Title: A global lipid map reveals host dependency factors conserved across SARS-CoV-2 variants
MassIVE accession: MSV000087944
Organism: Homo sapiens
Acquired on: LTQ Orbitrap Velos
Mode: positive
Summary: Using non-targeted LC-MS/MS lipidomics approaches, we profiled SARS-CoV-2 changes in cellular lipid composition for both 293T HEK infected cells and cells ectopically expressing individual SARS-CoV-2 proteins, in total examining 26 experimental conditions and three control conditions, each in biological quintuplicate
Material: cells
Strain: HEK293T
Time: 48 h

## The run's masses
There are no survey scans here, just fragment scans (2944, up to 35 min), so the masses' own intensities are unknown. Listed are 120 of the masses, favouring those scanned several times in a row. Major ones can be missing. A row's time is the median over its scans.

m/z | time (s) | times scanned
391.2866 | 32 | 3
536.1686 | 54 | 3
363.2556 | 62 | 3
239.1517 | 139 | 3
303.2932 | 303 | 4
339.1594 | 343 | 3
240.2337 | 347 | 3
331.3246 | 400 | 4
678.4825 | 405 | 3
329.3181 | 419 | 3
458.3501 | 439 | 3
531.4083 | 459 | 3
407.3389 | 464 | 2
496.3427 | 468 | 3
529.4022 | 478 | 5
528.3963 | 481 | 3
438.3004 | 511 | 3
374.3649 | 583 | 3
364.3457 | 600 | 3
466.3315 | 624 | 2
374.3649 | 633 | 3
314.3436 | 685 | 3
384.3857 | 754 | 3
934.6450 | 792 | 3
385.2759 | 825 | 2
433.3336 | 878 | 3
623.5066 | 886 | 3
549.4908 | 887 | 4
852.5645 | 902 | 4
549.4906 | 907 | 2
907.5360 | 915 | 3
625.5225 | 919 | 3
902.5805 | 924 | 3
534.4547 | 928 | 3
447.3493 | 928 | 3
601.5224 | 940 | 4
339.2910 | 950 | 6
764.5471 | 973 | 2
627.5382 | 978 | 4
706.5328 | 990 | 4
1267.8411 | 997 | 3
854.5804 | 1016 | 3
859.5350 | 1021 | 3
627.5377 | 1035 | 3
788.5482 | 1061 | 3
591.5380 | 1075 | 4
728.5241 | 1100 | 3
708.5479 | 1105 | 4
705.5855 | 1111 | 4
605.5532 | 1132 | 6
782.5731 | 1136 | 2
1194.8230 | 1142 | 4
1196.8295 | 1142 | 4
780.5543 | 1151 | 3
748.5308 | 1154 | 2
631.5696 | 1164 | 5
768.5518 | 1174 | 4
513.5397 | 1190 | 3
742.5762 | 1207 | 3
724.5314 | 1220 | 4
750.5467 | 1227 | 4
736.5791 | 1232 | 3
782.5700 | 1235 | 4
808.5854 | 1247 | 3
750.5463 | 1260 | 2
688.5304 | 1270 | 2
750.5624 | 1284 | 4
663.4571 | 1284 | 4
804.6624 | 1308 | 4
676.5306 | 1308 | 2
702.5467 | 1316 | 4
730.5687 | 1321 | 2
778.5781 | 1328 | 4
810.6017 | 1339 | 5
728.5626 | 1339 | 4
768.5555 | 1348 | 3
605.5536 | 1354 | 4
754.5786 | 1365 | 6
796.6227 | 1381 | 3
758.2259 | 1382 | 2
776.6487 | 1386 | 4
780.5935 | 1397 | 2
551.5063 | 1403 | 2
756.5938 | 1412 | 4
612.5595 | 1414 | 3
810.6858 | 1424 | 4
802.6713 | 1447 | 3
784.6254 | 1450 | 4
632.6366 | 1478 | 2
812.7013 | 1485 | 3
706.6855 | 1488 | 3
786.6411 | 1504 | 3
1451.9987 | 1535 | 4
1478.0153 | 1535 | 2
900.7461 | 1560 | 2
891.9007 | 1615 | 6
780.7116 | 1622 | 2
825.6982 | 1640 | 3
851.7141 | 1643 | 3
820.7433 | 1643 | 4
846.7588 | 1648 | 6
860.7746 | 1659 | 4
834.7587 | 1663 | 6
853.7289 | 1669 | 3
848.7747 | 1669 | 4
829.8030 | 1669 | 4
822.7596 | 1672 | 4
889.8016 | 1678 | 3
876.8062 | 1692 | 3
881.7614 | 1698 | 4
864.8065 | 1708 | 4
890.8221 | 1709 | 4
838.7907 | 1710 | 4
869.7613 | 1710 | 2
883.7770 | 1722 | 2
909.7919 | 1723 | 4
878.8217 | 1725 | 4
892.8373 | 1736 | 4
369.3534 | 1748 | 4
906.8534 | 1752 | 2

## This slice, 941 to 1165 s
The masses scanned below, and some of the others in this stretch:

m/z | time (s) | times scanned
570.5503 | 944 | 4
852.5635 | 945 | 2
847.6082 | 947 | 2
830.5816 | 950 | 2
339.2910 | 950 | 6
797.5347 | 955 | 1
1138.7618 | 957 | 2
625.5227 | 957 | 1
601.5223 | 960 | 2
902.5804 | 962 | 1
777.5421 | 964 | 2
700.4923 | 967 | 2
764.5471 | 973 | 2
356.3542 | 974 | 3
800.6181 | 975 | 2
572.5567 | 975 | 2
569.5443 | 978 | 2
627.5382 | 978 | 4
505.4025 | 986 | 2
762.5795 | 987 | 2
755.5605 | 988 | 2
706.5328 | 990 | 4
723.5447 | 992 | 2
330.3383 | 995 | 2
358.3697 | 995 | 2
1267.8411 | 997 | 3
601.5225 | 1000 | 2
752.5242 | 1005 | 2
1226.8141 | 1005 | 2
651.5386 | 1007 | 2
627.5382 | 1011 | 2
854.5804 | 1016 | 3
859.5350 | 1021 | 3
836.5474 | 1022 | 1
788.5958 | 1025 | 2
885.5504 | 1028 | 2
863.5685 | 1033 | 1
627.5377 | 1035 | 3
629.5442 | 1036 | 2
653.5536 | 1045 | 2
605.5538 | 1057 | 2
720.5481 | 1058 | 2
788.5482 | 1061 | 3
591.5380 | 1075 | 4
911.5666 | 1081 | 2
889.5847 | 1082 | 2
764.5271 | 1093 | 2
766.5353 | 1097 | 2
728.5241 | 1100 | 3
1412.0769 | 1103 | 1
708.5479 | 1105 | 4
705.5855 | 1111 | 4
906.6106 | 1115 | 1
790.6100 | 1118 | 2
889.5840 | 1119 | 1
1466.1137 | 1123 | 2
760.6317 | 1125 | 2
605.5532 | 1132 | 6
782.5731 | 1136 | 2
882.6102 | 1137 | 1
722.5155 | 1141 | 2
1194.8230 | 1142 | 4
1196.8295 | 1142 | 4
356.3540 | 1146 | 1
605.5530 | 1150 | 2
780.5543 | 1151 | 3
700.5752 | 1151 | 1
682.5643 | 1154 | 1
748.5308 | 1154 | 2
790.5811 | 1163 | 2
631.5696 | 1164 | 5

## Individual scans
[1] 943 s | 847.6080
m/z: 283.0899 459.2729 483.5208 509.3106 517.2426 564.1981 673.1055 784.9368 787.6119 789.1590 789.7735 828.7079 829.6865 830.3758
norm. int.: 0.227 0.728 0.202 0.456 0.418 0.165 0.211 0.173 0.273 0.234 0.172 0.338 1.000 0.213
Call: Tentative composition C48H83N2O10+. Much of the strong signal is not assigned to this ion.

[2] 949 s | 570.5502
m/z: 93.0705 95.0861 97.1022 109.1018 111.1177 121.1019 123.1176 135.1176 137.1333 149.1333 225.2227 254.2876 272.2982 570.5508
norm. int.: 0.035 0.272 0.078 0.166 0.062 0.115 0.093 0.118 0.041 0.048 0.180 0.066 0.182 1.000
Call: Fragments with one fitting formula: 149.1333 C11H17+, 137.1333 C10H17+, 135.1176 C10H15+, 123.1176 C9H15+, 121.1019 C9H13+, 111.1177 C8H15+, 109.1018 C8H13+, 97.1022 C7H13+, 95.0861 C7H11+, 93.0705 C7H9+. No confident formula. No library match.

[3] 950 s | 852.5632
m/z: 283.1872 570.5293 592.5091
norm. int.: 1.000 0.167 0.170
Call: Tentative composition C43H83NO13P+. This scan alone may not settle the call. Much of the strong signal is not assigned to this ion.

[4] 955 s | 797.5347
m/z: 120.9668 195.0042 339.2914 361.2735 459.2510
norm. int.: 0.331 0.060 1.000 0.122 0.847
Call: Tentative composition C42H79NaO10P+.
Peak assignments: m/z 459.2510 C21H41NaO7P+ | m/z 361.2735 C21H38NaO3+ | m/z 339.2914 C21H39O3+ | m/z 195.0042 C3H9NaO6P+

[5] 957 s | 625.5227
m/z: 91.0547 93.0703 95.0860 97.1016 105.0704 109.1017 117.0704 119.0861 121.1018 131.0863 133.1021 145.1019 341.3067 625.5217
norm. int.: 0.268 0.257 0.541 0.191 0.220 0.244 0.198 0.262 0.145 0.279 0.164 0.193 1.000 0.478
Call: Tentative composition C41H69O4+.
Peak assignments: m/z 625.5217 precursor | m/z 341.3067 C21H41O3+ | m/z 145.1019 C11H13+ | m/z 133.1021 C10H13+ | m/z 131.0863 C10H11+ | m/z 121.1018 C9H13+ | m/z 119.0861 C9H11+ | m/z 117.0704 C9H9+ | m/z 109.1017 C8H13+ | m/z 105.0704 C8H9+ | m/z 97.1016 C7H13+ | m/z 95.0860 C7H11+ | m/z 93.0703 C7H9+ | m/z 91.0547 C7H7+

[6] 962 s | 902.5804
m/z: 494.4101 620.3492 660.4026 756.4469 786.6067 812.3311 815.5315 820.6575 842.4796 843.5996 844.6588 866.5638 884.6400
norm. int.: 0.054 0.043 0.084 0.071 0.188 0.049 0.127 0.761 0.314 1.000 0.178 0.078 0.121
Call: Tentative composition C47H85NO13P+. This scan alone may not settle the call. Much of the strong signal is not assigned to this ion.

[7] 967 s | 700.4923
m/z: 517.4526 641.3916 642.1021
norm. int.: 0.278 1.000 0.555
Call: Ion formula C36H72NNaO8P+; adduct and structure open. This scan alone may not settle the call. Much of the strong signal is not assigned to this ion.

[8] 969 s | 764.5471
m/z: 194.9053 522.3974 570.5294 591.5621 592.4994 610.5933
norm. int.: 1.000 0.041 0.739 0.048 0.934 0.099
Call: Tentative composition C40H79NO10P+.
Peak assignments: m/z 592.4994 C37H69O3P+• | m/z 570.5294 C38H68NO2+

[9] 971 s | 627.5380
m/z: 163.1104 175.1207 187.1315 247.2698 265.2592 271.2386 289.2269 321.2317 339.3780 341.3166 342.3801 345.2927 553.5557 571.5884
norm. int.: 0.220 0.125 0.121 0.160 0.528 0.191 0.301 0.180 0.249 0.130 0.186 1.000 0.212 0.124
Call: Ion formula C41H71O4+; adduct and structure open. This scan alone may not settle the call. Much of the strong signal is not assigned to this ion.

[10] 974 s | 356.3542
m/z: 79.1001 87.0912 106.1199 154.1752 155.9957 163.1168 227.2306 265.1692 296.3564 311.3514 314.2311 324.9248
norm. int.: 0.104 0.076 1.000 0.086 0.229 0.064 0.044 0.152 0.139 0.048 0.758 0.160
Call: Ion formula C22H46NO2+; adduct and structure open. Much of the strong signal is not assigned to this ion.

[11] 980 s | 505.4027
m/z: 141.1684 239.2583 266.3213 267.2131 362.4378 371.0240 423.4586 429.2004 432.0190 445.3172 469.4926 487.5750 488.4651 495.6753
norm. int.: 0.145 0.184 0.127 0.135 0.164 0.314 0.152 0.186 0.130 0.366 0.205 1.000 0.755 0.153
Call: Tentative composition C30H53N2O4+. This scan alone may not settle the call. Much of the strong signal is not assigned to this ion.

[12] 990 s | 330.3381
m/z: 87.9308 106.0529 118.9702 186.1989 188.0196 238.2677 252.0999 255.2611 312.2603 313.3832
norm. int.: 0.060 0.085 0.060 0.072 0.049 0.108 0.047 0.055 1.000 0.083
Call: Tentative composition C20H44NO2+. Much of the strong signal is not assigned to this ion.

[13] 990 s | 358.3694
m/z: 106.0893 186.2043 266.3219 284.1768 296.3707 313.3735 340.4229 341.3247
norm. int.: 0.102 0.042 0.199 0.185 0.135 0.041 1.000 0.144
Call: Tentative composition C22H48NO2+. Much of the strong signal is not assigned to this ion.

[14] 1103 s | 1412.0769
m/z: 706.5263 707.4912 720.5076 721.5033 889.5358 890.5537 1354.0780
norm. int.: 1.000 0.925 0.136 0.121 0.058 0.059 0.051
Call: Tentative composition C76H153N2O16P2+. This ion alone may not settle the call. Much of the strong signal is not assigned to this ion.

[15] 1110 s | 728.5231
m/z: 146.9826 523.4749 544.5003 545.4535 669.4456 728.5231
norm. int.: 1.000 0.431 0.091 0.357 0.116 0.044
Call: C38H76NNaO8P+; most likely C38H76NO8P as [M+Na]+. No structure assigned. Class: Glycerophospholipids.
Peak assignments: m/z 728.5231 precursor | m/z 523.4749 C33H63O4+ | m/z 146.9826 C2H5NaO4P+

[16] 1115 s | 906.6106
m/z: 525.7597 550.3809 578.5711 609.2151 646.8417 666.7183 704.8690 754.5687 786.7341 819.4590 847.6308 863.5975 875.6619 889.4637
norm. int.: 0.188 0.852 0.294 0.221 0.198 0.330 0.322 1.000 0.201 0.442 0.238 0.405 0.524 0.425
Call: Tentative composition C47H89NO13P+. This ion alone may not settle the call.

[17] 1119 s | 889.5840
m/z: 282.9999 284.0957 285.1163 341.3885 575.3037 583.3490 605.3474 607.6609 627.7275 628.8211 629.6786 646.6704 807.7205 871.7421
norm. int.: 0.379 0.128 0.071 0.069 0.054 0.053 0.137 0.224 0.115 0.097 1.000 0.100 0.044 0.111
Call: Tentative composition C47H86O13P+. This scan alone may not settle the call. Much of the strong signal is not assigned to this ion.

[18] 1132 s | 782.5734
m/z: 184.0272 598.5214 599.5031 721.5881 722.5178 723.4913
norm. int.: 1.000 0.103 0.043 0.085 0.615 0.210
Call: Tentative composition C44H81NO8P+.

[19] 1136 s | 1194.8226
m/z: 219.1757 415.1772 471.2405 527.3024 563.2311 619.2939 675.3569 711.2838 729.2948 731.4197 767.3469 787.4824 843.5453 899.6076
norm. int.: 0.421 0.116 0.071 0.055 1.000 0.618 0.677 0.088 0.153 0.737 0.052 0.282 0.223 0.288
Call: Tentative composition C73H112NO12+.
Peak assignments: m/z 899.6076 C56H83O9+ | m/z 843.5453 C52H75O9+ | m/z 787.4824 C48H67O9+ | m/z 731.4197 C44H59O9+ | m/z 729.2948 C41H45O12+ | m/z 675.3569 C40H51O9+ | m/z 471.2405 C27H35O7+ | m/z 415.1772 C23H27O7+ | m/z 219.1757 C15H23O+

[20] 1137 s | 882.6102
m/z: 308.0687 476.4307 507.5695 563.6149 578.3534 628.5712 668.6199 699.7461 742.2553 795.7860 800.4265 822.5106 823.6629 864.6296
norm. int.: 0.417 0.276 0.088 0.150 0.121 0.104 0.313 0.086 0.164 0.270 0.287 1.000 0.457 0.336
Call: Tentative composition C45H89NO13P+. This ion alone may not settle the call. Much of the strong signal is not assigned to this ion.

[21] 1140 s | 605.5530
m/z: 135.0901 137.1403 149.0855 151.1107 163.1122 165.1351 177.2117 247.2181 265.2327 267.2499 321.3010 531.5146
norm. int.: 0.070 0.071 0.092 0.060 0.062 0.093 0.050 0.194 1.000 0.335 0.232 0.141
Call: Ion formula C39H73O4+; adduct and structure open. This scan alone may not settle the call. Much of the strong signal is not assigned to this ion.

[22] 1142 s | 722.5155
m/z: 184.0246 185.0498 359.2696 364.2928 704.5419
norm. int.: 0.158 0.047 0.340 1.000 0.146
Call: Tentative composition C41H73NO7P+. This scan alone may not settle the call. Much of the strong signal is not assigned to this ion.

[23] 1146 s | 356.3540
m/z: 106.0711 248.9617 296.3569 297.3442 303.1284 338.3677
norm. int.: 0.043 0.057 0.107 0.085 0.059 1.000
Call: Tentative composition C22H46NO2+. Much of the strong signal is not assigned to this ion.

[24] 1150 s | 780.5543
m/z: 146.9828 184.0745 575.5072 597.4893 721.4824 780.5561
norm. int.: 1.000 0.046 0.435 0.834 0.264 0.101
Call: C42H80NNaO8P+; most likely C42H80NO8P as [M+Na]+. No structure assigned.
Peak assignments: m/z 780.5561 precursor | m/z 721.4824 C39H71NaO8P+ (loss of C3H9N) | m/z 575.5072 C37H67O4+ | m/z 146.9828 C2H5NaO4P+

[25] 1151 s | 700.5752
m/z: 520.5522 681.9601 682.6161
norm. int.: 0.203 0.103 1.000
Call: Tentative composition C40H78NO8+. Much of the strong signal is not assigned to this ion.

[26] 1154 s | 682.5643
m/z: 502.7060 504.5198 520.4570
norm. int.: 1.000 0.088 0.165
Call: Ion formula C40H76NO7+; adduct and structure open. This scan alone may not settle the call. Much of the strong signal is not assigned to this ion.

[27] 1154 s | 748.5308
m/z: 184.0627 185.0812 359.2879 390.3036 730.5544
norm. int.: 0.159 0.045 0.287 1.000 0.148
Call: Ion formula C43H75NO7P+; adduct and structure open. Class: Glycerophospholipids. This scan alone may not settle the call.
Peak assignments: m/z 390.3036 C24H40NO3+ | m/z 185.0812 C9H13O4+

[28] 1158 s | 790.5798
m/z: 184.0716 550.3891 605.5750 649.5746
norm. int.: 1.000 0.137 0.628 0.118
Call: Tentative composition C46H81NO7P+. This scan alone may not settle the call.

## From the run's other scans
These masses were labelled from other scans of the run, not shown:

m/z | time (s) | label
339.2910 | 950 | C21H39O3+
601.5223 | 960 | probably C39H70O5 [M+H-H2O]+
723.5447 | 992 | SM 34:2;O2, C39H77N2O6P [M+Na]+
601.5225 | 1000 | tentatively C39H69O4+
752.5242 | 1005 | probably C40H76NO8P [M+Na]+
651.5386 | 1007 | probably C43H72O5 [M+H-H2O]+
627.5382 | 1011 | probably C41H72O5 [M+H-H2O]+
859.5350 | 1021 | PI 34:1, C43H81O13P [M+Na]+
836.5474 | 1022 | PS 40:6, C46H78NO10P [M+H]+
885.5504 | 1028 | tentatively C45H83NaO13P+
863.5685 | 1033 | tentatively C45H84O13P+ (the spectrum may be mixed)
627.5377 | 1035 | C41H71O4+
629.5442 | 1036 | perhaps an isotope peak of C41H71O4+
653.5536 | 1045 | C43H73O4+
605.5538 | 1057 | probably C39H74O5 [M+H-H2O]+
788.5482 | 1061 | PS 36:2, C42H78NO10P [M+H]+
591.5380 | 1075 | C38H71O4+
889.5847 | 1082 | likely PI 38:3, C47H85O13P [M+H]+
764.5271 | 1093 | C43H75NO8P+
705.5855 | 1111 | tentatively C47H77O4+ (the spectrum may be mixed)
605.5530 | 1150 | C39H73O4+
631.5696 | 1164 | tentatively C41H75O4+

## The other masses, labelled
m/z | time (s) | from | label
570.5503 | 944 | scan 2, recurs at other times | not assigned (perhaps background, or a peak's tail)
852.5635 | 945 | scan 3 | tentatively C43H83NO13P+ (the spectrum may be mixed)
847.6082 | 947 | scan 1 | tentatively C48H83N2O10+ (the spectrum may be mixed)
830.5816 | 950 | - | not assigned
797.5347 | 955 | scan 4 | tentatively C42H79NaO10P+
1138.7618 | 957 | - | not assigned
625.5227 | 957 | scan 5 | tentatively C41H69O4+
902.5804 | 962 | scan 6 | tentatively C47H85NO13P+ (the spectrum may be mixed)
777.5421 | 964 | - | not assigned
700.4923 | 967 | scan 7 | probably C36H72NNaO8P+ (the spectrum may be mixed)
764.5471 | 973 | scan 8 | tentatively C40H79NO10P+
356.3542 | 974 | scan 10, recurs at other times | probably C22H46NO2+ (the spectrum may be mixed) (perhaps background, or a peak's tail)
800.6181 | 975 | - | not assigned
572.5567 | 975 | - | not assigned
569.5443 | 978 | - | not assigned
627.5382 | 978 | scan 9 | probably C41H71O4+ (the spectrum may be mixed)
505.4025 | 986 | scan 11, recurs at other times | tentatively C30H53N2O4+ (the spectrum may be mixed) (perhaps background, or a peak's tail)
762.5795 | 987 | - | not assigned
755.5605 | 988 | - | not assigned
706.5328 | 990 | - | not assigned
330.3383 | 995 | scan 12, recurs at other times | tentatively C20H44NO2+ (the spectrum may be mixed) (perhaps background, or a peak's tail)
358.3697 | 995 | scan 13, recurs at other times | tentatively C22H48NO2+ (the spectrum may be mixed) (perhaps background, or a peak's tail)
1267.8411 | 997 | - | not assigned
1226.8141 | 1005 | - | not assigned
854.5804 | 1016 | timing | probably [M+NH4]+ of the molecule that gives 859.5350 (PI 34:1)
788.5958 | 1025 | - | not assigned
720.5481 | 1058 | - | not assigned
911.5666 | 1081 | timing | probably [M+Na]+ of the molecule that gives 889.5847 (likely PI 38:3)
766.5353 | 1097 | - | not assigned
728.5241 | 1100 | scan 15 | probably C38H76NO8P [M+Na]+
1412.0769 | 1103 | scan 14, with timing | probably [2M+H]+ of the molecule that gives 728.5241 (C38H76NO8P)
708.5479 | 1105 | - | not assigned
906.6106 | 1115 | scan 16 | tentatively C47H89NO13P+
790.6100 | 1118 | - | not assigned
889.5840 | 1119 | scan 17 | tentatively C47H86O13P+ (the spectrum may be mixed)
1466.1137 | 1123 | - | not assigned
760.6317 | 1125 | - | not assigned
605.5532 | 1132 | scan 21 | probably C39H73O4+ (the spectrum may be mixed)
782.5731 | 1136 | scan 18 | tentatively C44H81NO8P+
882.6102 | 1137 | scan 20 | tentatively C45H89NO13P+ (the spectrum may be mixed)
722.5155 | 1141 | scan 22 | tentatively C41H73NO7P+ (the spectrum may be mixed)
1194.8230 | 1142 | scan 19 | tentatively C73H112NO12+
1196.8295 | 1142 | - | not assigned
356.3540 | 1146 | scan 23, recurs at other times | tentatively C22H46NO2+ (the spectrum may be mixed) (perhaps background, or a peak's tail)
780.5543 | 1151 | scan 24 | probably C42H80NO8P [M+Na]+
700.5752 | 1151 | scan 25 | tentatively C40H78NO8+ (the spectrum may be mixed)
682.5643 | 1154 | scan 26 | probably C40H76NO7+ (the spectrum may be mixed)
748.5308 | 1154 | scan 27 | probably C43H75NO7P+
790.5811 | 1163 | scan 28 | tentatively C46H81NO7P+

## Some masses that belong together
- At 1021 s, 2 masses probably come from one molecule, PI 34:1 (C43H81O13P): 859.5350 [M+Na]+ and 854.5804 [M+NH4]+.
- At 1082 s, 2 masses probably come from one molecule, likely PI 38:3 (C47H85O13P): 889.5847 [M+H]+ and 911.5666 [M+Na]+.
- At 1100 s, 2 masses probably come from one molecule, C38H76NO8P: 728.5241 [M+Na]+ and 1412.0769 [2M+H]+.